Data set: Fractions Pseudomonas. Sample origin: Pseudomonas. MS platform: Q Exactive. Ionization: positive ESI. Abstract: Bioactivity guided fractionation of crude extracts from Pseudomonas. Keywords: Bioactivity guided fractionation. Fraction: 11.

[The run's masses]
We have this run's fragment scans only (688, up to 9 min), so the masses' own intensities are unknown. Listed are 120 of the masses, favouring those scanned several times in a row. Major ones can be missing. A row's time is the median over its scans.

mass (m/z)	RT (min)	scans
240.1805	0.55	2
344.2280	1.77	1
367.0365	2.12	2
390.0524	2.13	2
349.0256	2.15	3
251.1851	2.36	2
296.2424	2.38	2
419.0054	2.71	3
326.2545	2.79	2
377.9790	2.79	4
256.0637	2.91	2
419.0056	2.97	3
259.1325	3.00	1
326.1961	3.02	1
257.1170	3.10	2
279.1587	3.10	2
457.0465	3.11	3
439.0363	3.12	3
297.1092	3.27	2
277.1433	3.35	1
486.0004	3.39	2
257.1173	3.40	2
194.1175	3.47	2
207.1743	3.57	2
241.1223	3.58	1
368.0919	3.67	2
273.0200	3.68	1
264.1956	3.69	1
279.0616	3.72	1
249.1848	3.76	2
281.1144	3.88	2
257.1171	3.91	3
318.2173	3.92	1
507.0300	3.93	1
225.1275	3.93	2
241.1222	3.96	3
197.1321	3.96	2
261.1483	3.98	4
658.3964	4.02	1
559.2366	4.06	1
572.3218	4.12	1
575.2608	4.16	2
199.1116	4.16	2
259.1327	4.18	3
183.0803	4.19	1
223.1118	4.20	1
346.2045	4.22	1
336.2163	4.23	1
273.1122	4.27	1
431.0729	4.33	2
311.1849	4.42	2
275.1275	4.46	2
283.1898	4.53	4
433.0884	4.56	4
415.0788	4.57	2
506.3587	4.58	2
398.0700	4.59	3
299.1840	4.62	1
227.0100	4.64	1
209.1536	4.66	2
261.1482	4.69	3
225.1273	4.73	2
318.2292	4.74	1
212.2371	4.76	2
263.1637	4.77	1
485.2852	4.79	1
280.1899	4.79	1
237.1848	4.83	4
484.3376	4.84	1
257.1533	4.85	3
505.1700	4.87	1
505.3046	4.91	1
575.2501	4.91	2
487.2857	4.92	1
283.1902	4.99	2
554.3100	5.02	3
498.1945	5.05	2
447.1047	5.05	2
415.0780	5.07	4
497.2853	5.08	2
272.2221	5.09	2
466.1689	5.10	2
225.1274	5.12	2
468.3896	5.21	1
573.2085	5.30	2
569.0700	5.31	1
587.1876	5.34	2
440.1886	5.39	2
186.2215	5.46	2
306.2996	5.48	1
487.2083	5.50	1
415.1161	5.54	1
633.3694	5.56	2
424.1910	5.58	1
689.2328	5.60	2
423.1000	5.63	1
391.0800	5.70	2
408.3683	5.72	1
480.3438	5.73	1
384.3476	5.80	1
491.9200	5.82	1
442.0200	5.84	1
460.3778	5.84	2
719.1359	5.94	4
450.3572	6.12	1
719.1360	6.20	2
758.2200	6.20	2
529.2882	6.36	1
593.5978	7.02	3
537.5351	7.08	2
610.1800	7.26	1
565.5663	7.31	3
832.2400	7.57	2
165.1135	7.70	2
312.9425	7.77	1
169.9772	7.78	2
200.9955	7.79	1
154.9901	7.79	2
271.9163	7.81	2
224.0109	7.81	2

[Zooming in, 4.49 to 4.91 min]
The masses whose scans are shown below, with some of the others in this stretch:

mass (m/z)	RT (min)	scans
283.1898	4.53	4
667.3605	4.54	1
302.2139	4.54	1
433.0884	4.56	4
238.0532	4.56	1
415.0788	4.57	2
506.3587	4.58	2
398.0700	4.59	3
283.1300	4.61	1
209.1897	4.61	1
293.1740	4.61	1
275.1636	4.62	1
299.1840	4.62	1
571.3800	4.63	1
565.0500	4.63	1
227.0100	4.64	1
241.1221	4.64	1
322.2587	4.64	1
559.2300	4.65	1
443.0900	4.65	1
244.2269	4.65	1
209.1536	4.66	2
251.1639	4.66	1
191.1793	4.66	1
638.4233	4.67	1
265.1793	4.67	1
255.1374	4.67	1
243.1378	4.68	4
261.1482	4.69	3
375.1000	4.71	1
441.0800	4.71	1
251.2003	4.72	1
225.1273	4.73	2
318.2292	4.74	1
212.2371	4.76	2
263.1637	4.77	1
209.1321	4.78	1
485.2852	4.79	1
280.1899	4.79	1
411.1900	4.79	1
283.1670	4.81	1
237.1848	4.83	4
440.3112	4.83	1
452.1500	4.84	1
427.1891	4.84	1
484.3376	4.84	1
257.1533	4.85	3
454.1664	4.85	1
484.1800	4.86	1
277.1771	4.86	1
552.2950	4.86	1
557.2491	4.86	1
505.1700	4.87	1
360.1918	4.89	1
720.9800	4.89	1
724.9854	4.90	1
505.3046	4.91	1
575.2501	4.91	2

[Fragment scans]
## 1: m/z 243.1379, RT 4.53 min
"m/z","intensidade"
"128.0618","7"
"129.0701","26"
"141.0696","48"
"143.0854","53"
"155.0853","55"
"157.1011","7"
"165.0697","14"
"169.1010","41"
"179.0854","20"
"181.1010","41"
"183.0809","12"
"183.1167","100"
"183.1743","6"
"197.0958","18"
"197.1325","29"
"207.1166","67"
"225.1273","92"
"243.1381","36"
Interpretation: Ion formula C16H19O2+; adduct and structure open.
Assigned peaks: 129.0701 = C10H9+; 141.0696 = C11H9+; 143.0854 = C11H11+; 155.0853 = C12H11+ (C4H8O2 lost); 157.1011 = C12H13+ (C4H6O2 lost); 165.0697 = C13H9+; 169.1010 = C13H13+ (C3H6O2 lost); 179.0854 = C14H11+; 181.1010 = C14H13+ (C2H6O2 lost); 183.0809 = C13H11O+ (C3H8O lost); 183.1167 = C14H15+ (C2H4O2 lost); 197.0958 = C14H13O+ (C2H6O lost); 197.1325 = C15H17+ (CH2O2 lost); 207.1166 = C16H15+ (2 H2O lost); 225.1273 = C16H17O+ (H2O lost); 243.1381 = C16H19O2+ precursor

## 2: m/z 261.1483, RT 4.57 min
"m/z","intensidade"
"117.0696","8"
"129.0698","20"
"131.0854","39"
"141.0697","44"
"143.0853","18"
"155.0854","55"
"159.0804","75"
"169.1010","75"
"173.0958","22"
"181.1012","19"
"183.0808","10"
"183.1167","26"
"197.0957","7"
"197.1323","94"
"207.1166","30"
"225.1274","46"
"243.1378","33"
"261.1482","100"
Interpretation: C16H21O3+; most likely C16H20O3 as [M+H]+. No structure assigned.
Assigned peaks: 117.0696 = C9H9+; 129.0698 = C10H9+; 131.0854 = C10H11+; 141.0697 = C11H9+; 143.0853 = C11H11+; 155.0854 = C12H11+; 159.0804 = C11H11O+; 169.1010 = C13H13+ (C3H8O3 lost); 173.0958 = C12H13O+ (C4H8O2 lost); 181.1012 = C14H13+; 183.0808 = C13H11O+; 183.1167 = C14H15+ (C2H6O3 lost); 197.0957 = C14H13O+; 197.1323 = C15H17+ (CH2O2 + H2O lost); 207.1166 = C16H15+ (3 H2O lost); 225.1274 = C16H17O+ (2 H2O lost); 243.1378 = C16H19O2+ (H2O lost); 261.1482 = C16H21O3+ precursor
Ranked candidates for C16H20O3 [M+H]+: 5-(2-methyl-1-oxo-3,4-dihydronaphthalen-2-yl)pentanoic acid, CC1(CCCCC(=O)O)CCc2ccccc2C1=O, p=0.06; Lahorenoic acid A, CC(=O)C=Cc1ccccc1CCCCCC(=O)O, p=0.05; none of these, p=0.89

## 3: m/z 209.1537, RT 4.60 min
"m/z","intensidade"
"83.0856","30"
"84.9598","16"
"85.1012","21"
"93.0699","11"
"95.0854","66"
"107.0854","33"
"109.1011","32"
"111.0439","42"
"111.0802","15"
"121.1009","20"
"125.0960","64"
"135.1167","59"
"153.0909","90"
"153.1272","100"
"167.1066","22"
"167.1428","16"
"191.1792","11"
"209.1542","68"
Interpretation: Ion formula C13H21O2+; adduct and structure open.
Assigned peaks: 83.0856 = C6H11+; 85.1012 = C6H13+; 93.0699 = C7H9+; 95.0854 = C7H11+; 107.0854 = C8H11+; 109.1011 = C8H13+; 111.0439 = C6H7O2+ (C7H14 lost); 111.0802 = C7H11O+ (C6H10O lost); 121.1009 = C9H13+ (C4H8O2 lost); 125.0960 = C8H13O+ (C5H8O lost); 135.1167 = C10H15+ (C3H6O2 lost); 153.0909 = C9H13O2+ (C4H8 lost); 153.1272 = C10H17O+ (C3H4O lost); 167.1066 = C10H15O2+ (C3H6 lost); 167.1428 = C11H19O+ (C2H2O lost); 209.1542 = C13H21O2+ precursor

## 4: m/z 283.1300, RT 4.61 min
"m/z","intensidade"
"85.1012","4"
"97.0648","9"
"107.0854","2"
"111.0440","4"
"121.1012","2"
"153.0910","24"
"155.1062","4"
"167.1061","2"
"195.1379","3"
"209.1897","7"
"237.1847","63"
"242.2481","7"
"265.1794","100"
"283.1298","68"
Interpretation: Comes out with scan 2, and the two masses fit one molecule, C16H20O3, as [M+H]+ there and [M+Na]+ here. So this ion is probably C16H20NaO3+.

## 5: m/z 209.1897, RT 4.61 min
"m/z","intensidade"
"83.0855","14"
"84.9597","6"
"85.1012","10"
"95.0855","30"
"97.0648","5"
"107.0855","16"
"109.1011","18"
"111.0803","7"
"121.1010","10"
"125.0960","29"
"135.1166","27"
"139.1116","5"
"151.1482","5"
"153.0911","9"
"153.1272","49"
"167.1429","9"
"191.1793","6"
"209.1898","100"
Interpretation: Ion formula C14H25O+; adduct and structure open.
Assigned peaks: 83.0855 = C6H11+; 85.1012 = C6H13+; 95.0855 = C7H11+; 97.0648 = C6H9O+; 107.0855 = C8H11+; 109.1011 = C8H13+; 111.0803 = C7H11O+ (C7H14 lost); 121.1010 = C9H13+ (C5H12O lost); 125.0960 = C8H13O+ (C6H12 lost); 135.1166 = C10H15+ (C4H10O lost); 139.1116 = C9H15O+ (C5H10 lost); 151.1482 = C11H19+ (C3H6O lost); 153.1272 = C10H17O+ (C4H8 lost); 167.1429 = C11H19O+ (C3H6 lost); 191.1793 = C14H23+ (H2O lost); 209.1898 = C14H25O+ precursor

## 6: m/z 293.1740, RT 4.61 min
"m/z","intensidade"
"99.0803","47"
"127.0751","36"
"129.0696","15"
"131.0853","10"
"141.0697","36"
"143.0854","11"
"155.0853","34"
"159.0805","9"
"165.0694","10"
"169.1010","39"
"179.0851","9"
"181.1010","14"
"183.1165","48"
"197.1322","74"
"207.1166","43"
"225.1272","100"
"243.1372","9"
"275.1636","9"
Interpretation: C17H25O4+; most likely C17H24O4 as [M+H]+. No structure assigned.
Assigned peaks: 99.0803 = C6H11O+; 127.0751 = C7H11O2+; 129.0696 = C10H9+; 131.0853 = C10H11+; 141.0697 = C11H9+; 143.0854 = C11H11+; 155.0853 = C12H11+; 159.0805 = C11H11O+; 179.0851 = C14H11+; 181.1010 = C14H13+; 183.1165 = C14H15+; 197.1322 = C15H17+; 207.1166 = C16H15+; 225.1272 = C16H17O+; 243.1372 = C16H19O2+; 275.1636 = C17H23O3+ (H2O lost)

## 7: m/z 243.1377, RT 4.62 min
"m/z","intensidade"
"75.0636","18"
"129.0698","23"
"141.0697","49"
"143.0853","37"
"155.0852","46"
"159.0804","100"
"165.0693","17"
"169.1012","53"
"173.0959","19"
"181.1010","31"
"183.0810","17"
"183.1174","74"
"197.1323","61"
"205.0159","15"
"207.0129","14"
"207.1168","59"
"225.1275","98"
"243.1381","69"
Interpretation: Ion formula C16H19O2+; adduct and structure open.
Assigned peaks: 129.0698 = C10H9+; 141.0697 = C11H9+; 143.0853 = C11H11+; 155.0852 = C12H11+ (C4H8O2 lost); 159.0804 = C11H11O+ (C5H8O lost); 165.0693 = C13H9+; 169.1012 = C13H13+ (C3H6O2 lost); 173.0959 = C12H13O+ (C4H6O lost); 181.1010 = C14H13+ (C2H6O2 lost); 183.0810 = C13H11O+ (C3H8O lost); 183.1174 = C14H15+ (C2H4O2 lost); 197.1323 = C15H17+ (CH2O2 lost); 207.1168 = C16H15+ (2 H2O lost); 225.1275 = C16H17O+ (H2O lost); 243.1381 = C16H19O2+ precursor

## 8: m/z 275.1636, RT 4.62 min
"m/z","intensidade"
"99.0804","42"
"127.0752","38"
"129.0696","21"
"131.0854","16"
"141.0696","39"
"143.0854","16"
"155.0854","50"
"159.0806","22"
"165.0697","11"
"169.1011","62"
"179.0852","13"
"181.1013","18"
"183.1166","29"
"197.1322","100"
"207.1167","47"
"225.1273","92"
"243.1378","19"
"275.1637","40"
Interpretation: Elutes with scan 6, and together they fit one molecule, C17H24O4, as [M+H]+ there and [M+H-H2O]+ here. So this ion is probably C17H23O3+.
Assigned peaks: 99.0804 = C6H11O+; 127.0752 = C7H11O2+; 129.0696 = C10H9+; 131.0854 = C10H11+; 141.0696 = C11H9+; 143.0854 = C11H11+; 155.0854 = C12H11+; 159.0806 = C11H11O+; 169.1011 = C13H13+; 179.0852 = C14H11+; 181.1013 = C14H13+; 183.1166 = C14H15+ (C3H8O3 lost); 197.1322 = C15H17+ (C2H6O3 lost); 207.1167 = C16H15+; 225.1273 = C16H17O+; 243.1378 = C16H19O2+ (CH4O lost); 275.1637 = C17H23O3+ precursor

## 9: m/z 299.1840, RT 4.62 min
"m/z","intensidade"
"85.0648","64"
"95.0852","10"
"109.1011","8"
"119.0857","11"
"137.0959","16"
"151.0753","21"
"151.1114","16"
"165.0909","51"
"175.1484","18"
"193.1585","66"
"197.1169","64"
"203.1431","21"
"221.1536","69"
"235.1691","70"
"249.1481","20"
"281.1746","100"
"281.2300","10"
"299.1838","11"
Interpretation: Best ion formula, uncertain: C16H27O5+.
Assigned peaks: 85.0648 = C5H9O+; 95.0852 = C7H11+; 109.1011 = C8H13+; 119.0857 = C9H11+; 137.0959 = C9H13O+; 151.0753 = C9H11O2+; 151.1114 = C10H15O+; 165.0909 = C10H13O2+; 175.1484 = C13H19+; 193.1585 = C13H21O+; 197.1169 = C11H17O3+; 203.1431 = C14H19O+; 221.1536 = C14H21O2+ (C2H6O3 lost); 235.1691 = C15H23O2+ (CH2O2 + H2O lost); 249.1481 = C15H21O3+; 281.1746 = C16H25O4+ (H2O lost); 299.1838 = C16H27O5+ precursor

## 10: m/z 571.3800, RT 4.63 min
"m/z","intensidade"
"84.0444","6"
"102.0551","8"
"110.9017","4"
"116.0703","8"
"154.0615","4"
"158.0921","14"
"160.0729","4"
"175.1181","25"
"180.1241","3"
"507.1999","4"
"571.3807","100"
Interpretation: Fragments with one fitting formula: 158.0921 C6H12N3O2+, 116.0703 C5H10NO2+, 102.0551 C4H8NO2+, 84.0444 C4H6NO+. Often a marker: 84.0444 (glutamate or glutamine fragment); isomers are possible.

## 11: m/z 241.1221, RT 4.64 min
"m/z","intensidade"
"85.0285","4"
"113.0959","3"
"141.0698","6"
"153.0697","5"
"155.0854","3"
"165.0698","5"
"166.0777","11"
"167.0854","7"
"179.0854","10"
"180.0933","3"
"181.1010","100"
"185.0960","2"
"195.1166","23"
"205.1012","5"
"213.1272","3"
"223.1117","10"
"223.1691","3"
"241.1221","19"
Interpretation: Ion formula C16H17O2+; adduct and structure open.
Assigned peaks: 85.0285 = C4H5O2+; 141.0698 = C11H9+; 153.0697 = C12H9+ (C4H8O2 lost); 165.0698 = C13H9+ (C3H8O2 lost); 166.0777 = C13H10+•; 167.0854 = C13H11+ (C3H6O2 lost); 179.0854 = C14H11+ (C2H6O2 lost); 181.1010 = C14H13+ (C2H4O2 lost); 195.1166 = C15H15+ (CH2O2 lost); 205.1012 = C16H13+ (2 H2O lost); 223.1117 = C16H15O+ (H2O lost); 241.1221 = C16H17O2+ precursor

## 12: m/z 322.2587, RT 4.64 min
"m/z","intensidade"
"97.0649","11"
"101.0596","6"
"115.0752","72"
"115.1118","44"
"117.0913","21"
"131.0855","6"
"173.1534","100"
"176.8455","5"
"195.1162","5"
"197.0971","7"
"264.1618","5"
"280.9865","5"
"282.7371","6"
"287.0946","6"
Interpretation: C16H36NO5+; most likely C16H32O5 as [M+NH4]+. No structure assigned.
Assigned peaks: 97.0649 = C6H9O+; 101.0596 = C5H9O2+; 115.0752 = C6H11O2+; 115.1118 = C7H15O+; 117.0913 = C6H13O2+; 131.0855 = C10H11+; 173.1534 = C10H21O2+

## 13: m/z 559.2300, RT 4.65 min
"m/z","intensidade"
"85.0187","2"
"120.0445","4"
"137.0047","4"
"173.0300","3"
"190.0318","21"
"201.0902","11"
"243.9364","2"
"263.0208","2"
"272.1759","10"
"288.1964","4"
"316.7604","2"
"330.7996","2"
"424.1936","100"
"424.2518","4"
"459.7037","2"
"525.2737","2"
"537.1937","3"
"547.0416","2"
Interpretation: Best ion formula, uncertain: C29H39N2O5S2+.
Assigned peaks: 137.0047 = C7H5OS+; 190.0318 = C10H8NOS+; 201.0902 = C13H13O2+; 272.1759 = C18H24O2+•; 424.1936 = C25H30NO3S+

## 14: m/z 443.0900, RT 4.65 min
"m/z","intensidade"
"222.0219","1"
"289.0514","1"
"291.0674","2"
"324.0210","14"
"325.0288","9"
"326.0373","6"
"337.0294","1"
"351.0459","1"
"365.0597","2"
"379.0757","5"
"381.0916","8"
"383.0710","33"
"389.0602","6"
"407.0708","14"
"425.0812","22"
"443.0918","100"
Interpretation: Formula candidates: C24H16ClN4O3+, score 0.15.

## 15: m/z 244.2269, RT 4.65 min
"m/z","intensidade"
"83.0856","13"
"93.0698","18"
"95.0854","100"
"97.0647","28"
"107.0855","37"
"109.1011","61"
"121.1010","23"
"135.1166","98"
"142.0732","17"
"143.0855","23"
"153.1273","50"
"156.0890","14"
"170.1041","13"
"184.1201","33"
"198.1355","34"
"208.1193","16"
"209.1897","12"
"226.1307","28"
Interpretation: Precursor loses H2O + NH3 to 209.1897. Fragments with one fitting formula: 83.0856 C6H11+.

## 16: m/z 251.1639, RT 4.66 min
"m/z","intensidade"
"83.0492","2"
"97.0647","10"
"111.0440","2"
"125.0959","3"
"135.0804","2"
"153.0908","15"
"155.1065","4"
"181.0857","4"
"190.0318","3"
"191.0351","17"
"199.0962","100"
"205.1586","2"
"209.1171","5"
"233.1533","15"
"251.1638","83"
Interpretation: Ion formula C15H23O3+; adduct and structure open.

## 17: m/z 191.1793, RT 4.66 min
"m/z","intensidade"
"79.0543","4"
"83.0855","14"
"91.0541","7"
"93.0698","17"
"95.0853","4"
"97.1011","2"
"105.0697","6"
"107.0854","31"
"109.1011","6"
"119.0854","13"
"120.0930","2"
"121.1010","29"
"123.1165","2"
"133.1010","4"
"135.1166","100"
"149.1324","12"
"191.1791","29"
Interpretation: Ion formula C14H23+; adduct and structure open.
Assigned peaks: 83.0855 = C6H11+; 91.0541 = C7H7+; 93.0698 = C7H9+ (C7H14 lost); 95.0853 = C7H11+ (C7H12 lost); 105.0697 = C8H9+ (C6H14 lost); 107.0854 = C8H11+ (C6H12 lost); 109.1011 = C8H13+ (C6H10 lost); 119.0854 = C9H11+ (C5H12 lost); 121.1010 = C9H13+ (C5H10 lost); 135.1166 = C10H15+ (C4H8 lost); 149.1324 = C11H17+ (C3H6 lost); 191.1791 = C14H23+ precursor

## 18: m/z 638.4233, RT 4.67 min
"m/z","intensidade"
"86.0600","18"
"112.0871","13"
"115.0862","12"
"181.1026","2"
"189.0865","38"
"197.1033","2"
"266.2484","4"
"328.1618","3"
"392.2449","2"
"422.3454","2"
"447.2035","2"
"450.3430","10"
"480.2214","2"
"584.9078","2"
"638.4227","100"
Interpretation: Fragments with one fitting formula: 115.0862 C5H11N2O+, 86.0600 C4H8NO+.

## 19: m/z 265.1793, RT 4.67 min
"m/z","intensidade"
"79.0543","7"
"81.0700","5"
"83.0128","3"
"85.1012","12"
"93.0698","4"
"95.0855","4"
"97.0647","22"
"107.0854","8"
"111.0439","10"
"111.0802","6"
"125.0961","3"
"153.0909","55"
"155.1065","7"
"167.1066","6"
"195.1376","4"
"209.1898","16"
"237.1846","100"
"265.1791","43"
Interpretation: Ion formula C16H25O3+; adduct and structure open.
Assigned peaks: 79.0543 = C6H7+; 81.0700 = C6H9+; 85.1012 = C6H13+; 95.0855 = C7H11+; 97.0647 = C6H9O+; 107.0854 = C8H11+; 111.0439 = C6H7O2+; 111.0802 = C7H11O+; 153.0909 = C9H13O2+; 155.1065 = C9H15O2+; 167.1066 = C10H15O2+ (C6H10O lost); 195.1376 = C12H19O2+ (C4H6O lost); 209.1898 = C14H25O+ (C2O2 lost); 237.1846 = C15H25O2+ (CO lost); 265.1791 = C16H25O3+ precursor

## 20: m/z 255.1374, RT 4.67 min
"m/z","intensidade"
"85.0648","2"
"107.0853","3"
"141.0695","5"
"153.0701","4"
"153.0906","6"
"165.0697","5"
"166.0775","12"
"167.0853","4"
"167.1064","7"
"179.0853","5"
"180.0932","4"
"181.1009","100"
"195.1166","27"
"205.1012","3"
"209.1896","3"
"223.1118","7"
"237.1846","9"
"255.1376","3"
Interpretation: Ion formula C17H19O2+; adduct and structure open.
Assigned peaks: 141.0695 = C11H9+; 153.0701 = C12H9+; 153.0906 = C9H13O2+; 165.0697 = C13H9+ (C4H10O2 lost); 166.0775 = C13H10+•; 167.0853 = C13H11+ (C4H8O2 lost); 167.1064 = C10H15O2+ (C7H4 lost); 179.0853 = C14H11+ (C3H8O2 lost); 181.1009 = C14H13+ (C3H6O2 lost); 195.1166 = C15H15+ (C2H4O2 lost); 223.1118 = C16H15O+ (CH4O lost); 255.1376 = C17H19O2+ precursor

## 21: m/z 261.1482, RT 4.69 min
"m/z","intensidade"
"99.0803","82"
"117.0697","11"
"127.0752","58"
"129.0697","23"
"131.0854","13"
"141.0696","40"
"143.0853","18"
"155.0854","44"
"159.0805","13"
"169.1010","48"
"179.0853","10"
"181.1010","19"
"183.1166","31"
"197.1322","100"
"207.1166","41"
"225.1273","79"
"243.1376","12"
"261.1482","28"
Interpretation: Ion formula C16H21O3+; adduct and structure open.
Assigned peaks: 99.0803 = C6H11O+; 117.0697 = C9H9+; 127.0752 = C7H11O2+; 129.0697 = C10H9+; 131.0854 = C10H11+; 141.0696 = C11H9+; 143.0853 = C11H11+; 155.0854 = C12H11+; 159.0805 = C11H11O+; 169.1010 = C13H13+ (C3H8O3 lost); 179.0853 = C14H11+; 181.1010 = C14H13+; 183.1166 = C14H15+ (C2H6O3 lost); 197.1322 = C15H17+ (CH2O2 + H2O lost); 207.1166 = C16H15+ (3 H2O lost); 225.1273 = C16H17O+ (2 H2O lost); 243.1376 = C16H19O2+ (H2O lost); 261.1482 = C16H21O3+ precursor

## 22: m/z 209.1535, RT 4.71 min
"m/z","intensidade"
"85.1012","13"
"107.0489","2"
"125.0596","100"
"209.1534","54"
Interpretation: C13H21O2+; most likely C13H20O2 as [M+H]+. No structure assigned.
Assigned peaks: 85.1012 = C6H13+; 125.0596 = C7H9O2+ (C6H12 lost); 209.1534 = C13H21O2+ precursor
Ranked candidates for C13H20O2 [M+H]+: 2-Hexyl-5-methylresorcinol, CCCCCCc1c(O)cc(C)cc1O, p=0.13; 3-hexyl-5-methoxyphenol, CCCCCCc1cc(O)cc(OC)c1, p=0.06; none of these, p=0.81

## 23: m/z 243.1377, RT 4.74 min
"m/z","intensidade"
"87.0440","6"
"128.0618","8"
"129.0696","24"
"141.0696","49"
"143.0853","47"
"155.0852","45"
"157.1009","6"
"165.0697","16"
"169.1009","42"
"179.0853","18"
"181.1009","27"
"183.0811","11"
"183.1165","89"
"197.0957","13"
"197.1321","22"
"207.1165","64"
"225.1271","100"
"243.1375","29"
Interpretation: Ion formula C16H19O2+; adduct and structure open.
Assigned peaks: 87.0440 = C4H7O2+; 129.0696 = C10H9+; 141.0696 = C11H9+; 143.0853 = C11H11+; 155.0852 = C12H11+ (C4H8O2 lost); 157.1009 = C12H13+ (C4H6O2 lost); 165.0697 = C13H9+; 169.1009 = C13H13+ (C3H6O2 lost); 179.0853 = C14H11+; 181.1009 = C14H13+ (C2H6O2 lost); 183.0811 = C13H11O+ (C3H8O lost); 183.1165 = C14H15+ (C2H4O2 lost); 197.0957 = C14H13O+ (C2H6O lost); 197.1321 = C15H17+ (CH2O2 lost); 207.1165 = C16H15+ (2 H2O lost); 225.1271 = C16H17O+ (H2O lost); 243.1375 = C16H19O2+ precursor

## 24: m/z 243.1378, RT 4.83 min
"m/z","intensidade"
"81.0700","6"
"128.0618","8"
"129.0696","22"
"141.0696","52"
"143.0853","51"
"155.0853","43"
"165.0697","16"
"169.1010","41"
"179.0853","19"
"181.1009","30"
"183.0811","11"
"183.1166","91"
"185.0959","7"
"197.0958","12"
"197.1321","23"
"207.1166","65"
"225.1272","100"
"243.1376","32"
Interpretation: Ion formula C16H19O2+; adduct and structure open.
Assigned peaks: 81.0700 = C6H9+; 129.0696 = C10H9+; 141.0696 = C11H9+; 143.0853 = C11H11+; 155.0853 = C12H11+ (C4H8O2 lost); 165.0697 = C13H9+; 169.1010 = C13H13+ (C3H6O2 lost); 179.0853 = C14H11+; 181.1009 = C14H13+ (C2H6O2 lost); 183.0811 = C13H11O+ (C3H8O lost); 183.1166 = C14H15+ (C2H4O2 lost); 185.0959 = C13H13O+ (C3H6O lost); 197.0958 = C14H13O+ (C2H6O lost); 197.1321 = C15H17+ (CH2O2 lost); 207.1166 = C16H15+ (2 H2O lost); 225.1272 = C16H17O+ (H2O lost); 243.1376 = C16H19O2+ precursor

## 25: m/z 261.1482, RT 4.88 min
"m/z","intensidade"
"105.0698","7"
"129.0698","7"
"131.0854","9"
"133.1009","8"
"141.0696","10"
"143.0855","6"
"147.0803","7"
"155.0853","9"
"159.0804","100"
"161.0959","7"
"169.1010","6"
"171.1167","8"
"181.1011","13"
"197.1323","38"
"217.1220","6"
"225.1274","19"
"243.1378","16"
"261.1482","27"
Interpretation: Ion formula C16H21O3+; adduct and structure open.
Assigned peaks: 105.0698 = C8H9+; 129.0698 = C10H9+; 131.0854 = C10H11+; 133.1009 = C10H13+; 141.0696 = C11H9+; 143.0855 = C11H11+; 147.0803 = C10H11O+; 155.0853 = C12H11+; 159.0804 = C11H11O+; 161.0959 = C11H13O+; 169.1010 = C13H13+ (C3H8O3 lost); 171.1167 = C13H15+ (C3H6O3 lost); 181.1011 = C14H13+; 197.1323 = C15H17+ (CH2O2 + H2O lost); 217.1220 = C14H17O2+ (C2H4O lost); 225.1274 = C16H17O+ (2 H2O lost); 243.1378 = C16H19O2+ (H2O lost); 261.1482 = C16H21O3+ precursor

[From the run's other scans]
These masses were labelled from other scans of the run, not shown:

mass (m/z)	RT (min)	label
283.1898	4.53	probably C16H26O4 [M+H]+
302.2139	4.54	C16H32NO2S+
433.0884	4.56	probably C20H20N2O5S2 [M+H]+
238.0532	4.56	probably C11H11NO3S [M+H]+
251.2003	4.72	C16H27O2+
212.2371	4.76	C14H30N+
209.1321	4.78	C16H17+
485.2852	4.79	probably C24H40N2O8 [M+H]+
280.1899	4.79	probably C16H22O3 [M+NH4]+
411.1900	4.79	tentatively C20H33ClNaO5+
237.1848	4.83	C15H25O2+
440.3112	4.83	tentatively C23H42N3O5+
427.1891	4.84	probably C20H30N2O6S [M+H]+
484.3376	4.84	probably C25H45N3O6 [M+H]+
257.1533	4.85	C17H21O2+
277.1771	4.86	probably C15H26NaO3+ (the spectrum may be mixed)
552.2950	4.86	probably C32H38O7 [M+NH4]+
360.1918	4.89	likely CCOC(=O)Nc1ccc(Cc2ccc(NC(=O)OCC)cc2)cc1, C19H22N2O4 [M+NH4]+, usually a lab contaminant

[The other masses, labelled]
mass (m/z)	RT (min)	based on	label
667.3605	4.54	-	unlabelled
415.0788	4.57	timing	probably [M+H-H2O]+ of the molecule that gives 433.0884 (C20H20N2O5S2)
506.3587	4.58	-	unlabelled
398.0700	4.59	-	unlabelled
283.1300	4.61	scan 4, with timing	probably [M+Na]+ of the molecule that gives 261.1482 (C16H20O3)
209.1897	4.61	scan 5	C14H25O+
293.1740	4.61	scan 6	probably C17H24O4 [M+H]+
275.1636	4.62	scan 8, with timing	probably [M+H-H2O]+ of the molecule that gives 293.1740 (C17H24O4)
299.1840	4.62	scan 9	tentatively C16H27O5+
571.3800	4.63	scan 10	unlabelled
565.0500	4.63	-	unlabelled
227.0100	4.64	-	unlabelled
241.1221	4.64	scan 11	C16H17O2+
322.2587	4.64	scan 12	probably C16H32O5 [M+NH4]+
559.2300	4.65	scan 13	tentatively C29H39N2O5S2+
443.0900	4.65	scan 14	unlabelled
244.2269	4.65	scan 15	unlabelled
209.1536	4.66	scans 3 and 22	probably C13H20O2 [M+H]+
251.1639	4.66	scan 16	probably C15H23O3+
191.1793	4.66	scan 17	C14H23+
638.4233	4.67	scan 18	unlabelled
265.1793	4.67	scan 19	C16H25O3+
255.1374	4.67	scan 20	C17H19O2+
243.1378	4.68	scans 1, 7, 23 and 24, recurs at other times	C16H19O2+ (perhaps background, or a peak's tail)
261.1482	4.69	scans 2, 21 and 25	probably C16H20O3 [M+H]+
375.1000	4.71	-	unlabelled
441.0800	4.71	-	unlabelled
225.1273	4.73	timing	probably [M+H-2H2O]+ of the molecule that gives 261.1482 (C16H20O3)
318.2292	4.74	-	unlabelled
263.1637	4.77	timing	probably [M+H]+ of the molecule that gives 280.1899 (C16H22O3)
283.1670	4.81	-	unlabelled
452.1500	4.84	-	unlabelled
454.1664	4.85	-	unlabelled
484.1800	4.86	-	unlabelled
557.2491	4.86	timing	probably [M+Na]+ of the molecule that gives 552.2950 (C32H38O7)
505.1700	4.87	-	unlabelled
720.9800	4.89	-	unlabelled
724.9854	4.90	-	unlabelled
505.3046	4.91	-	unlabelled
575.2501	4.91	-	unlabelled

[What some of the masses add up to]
- At 4.56 min, 2 masses probably come from one molecule, C20H20N2O5S2: 433.0884 [M+H]+ and 415.0788 [M+H-H2O]+.
- At 4.61 min, 2 masses probably come from one molecule, C17H24O4: 293.1740 [M+H]+ and 275.1636 [M+H-H2O]+.
- At 4.69 min, 3 masses probably come from one molecule, C16H20O3: 261.1482 [M+H]+, 283.1300 [M+Na]+ and 225.1273 [M+H-2H2O]+.
- At 4.79 min, 2 masses probably come from one molecule, C16H22O3: 280.1899 [M+NH4]+ and 263.1637 [M+H]+.
- At 4.86 min, 2 masses probably come from one molecule, C32H38O7: 552.2950 [M+NH4]+ and 557.2491 [M+Na]+.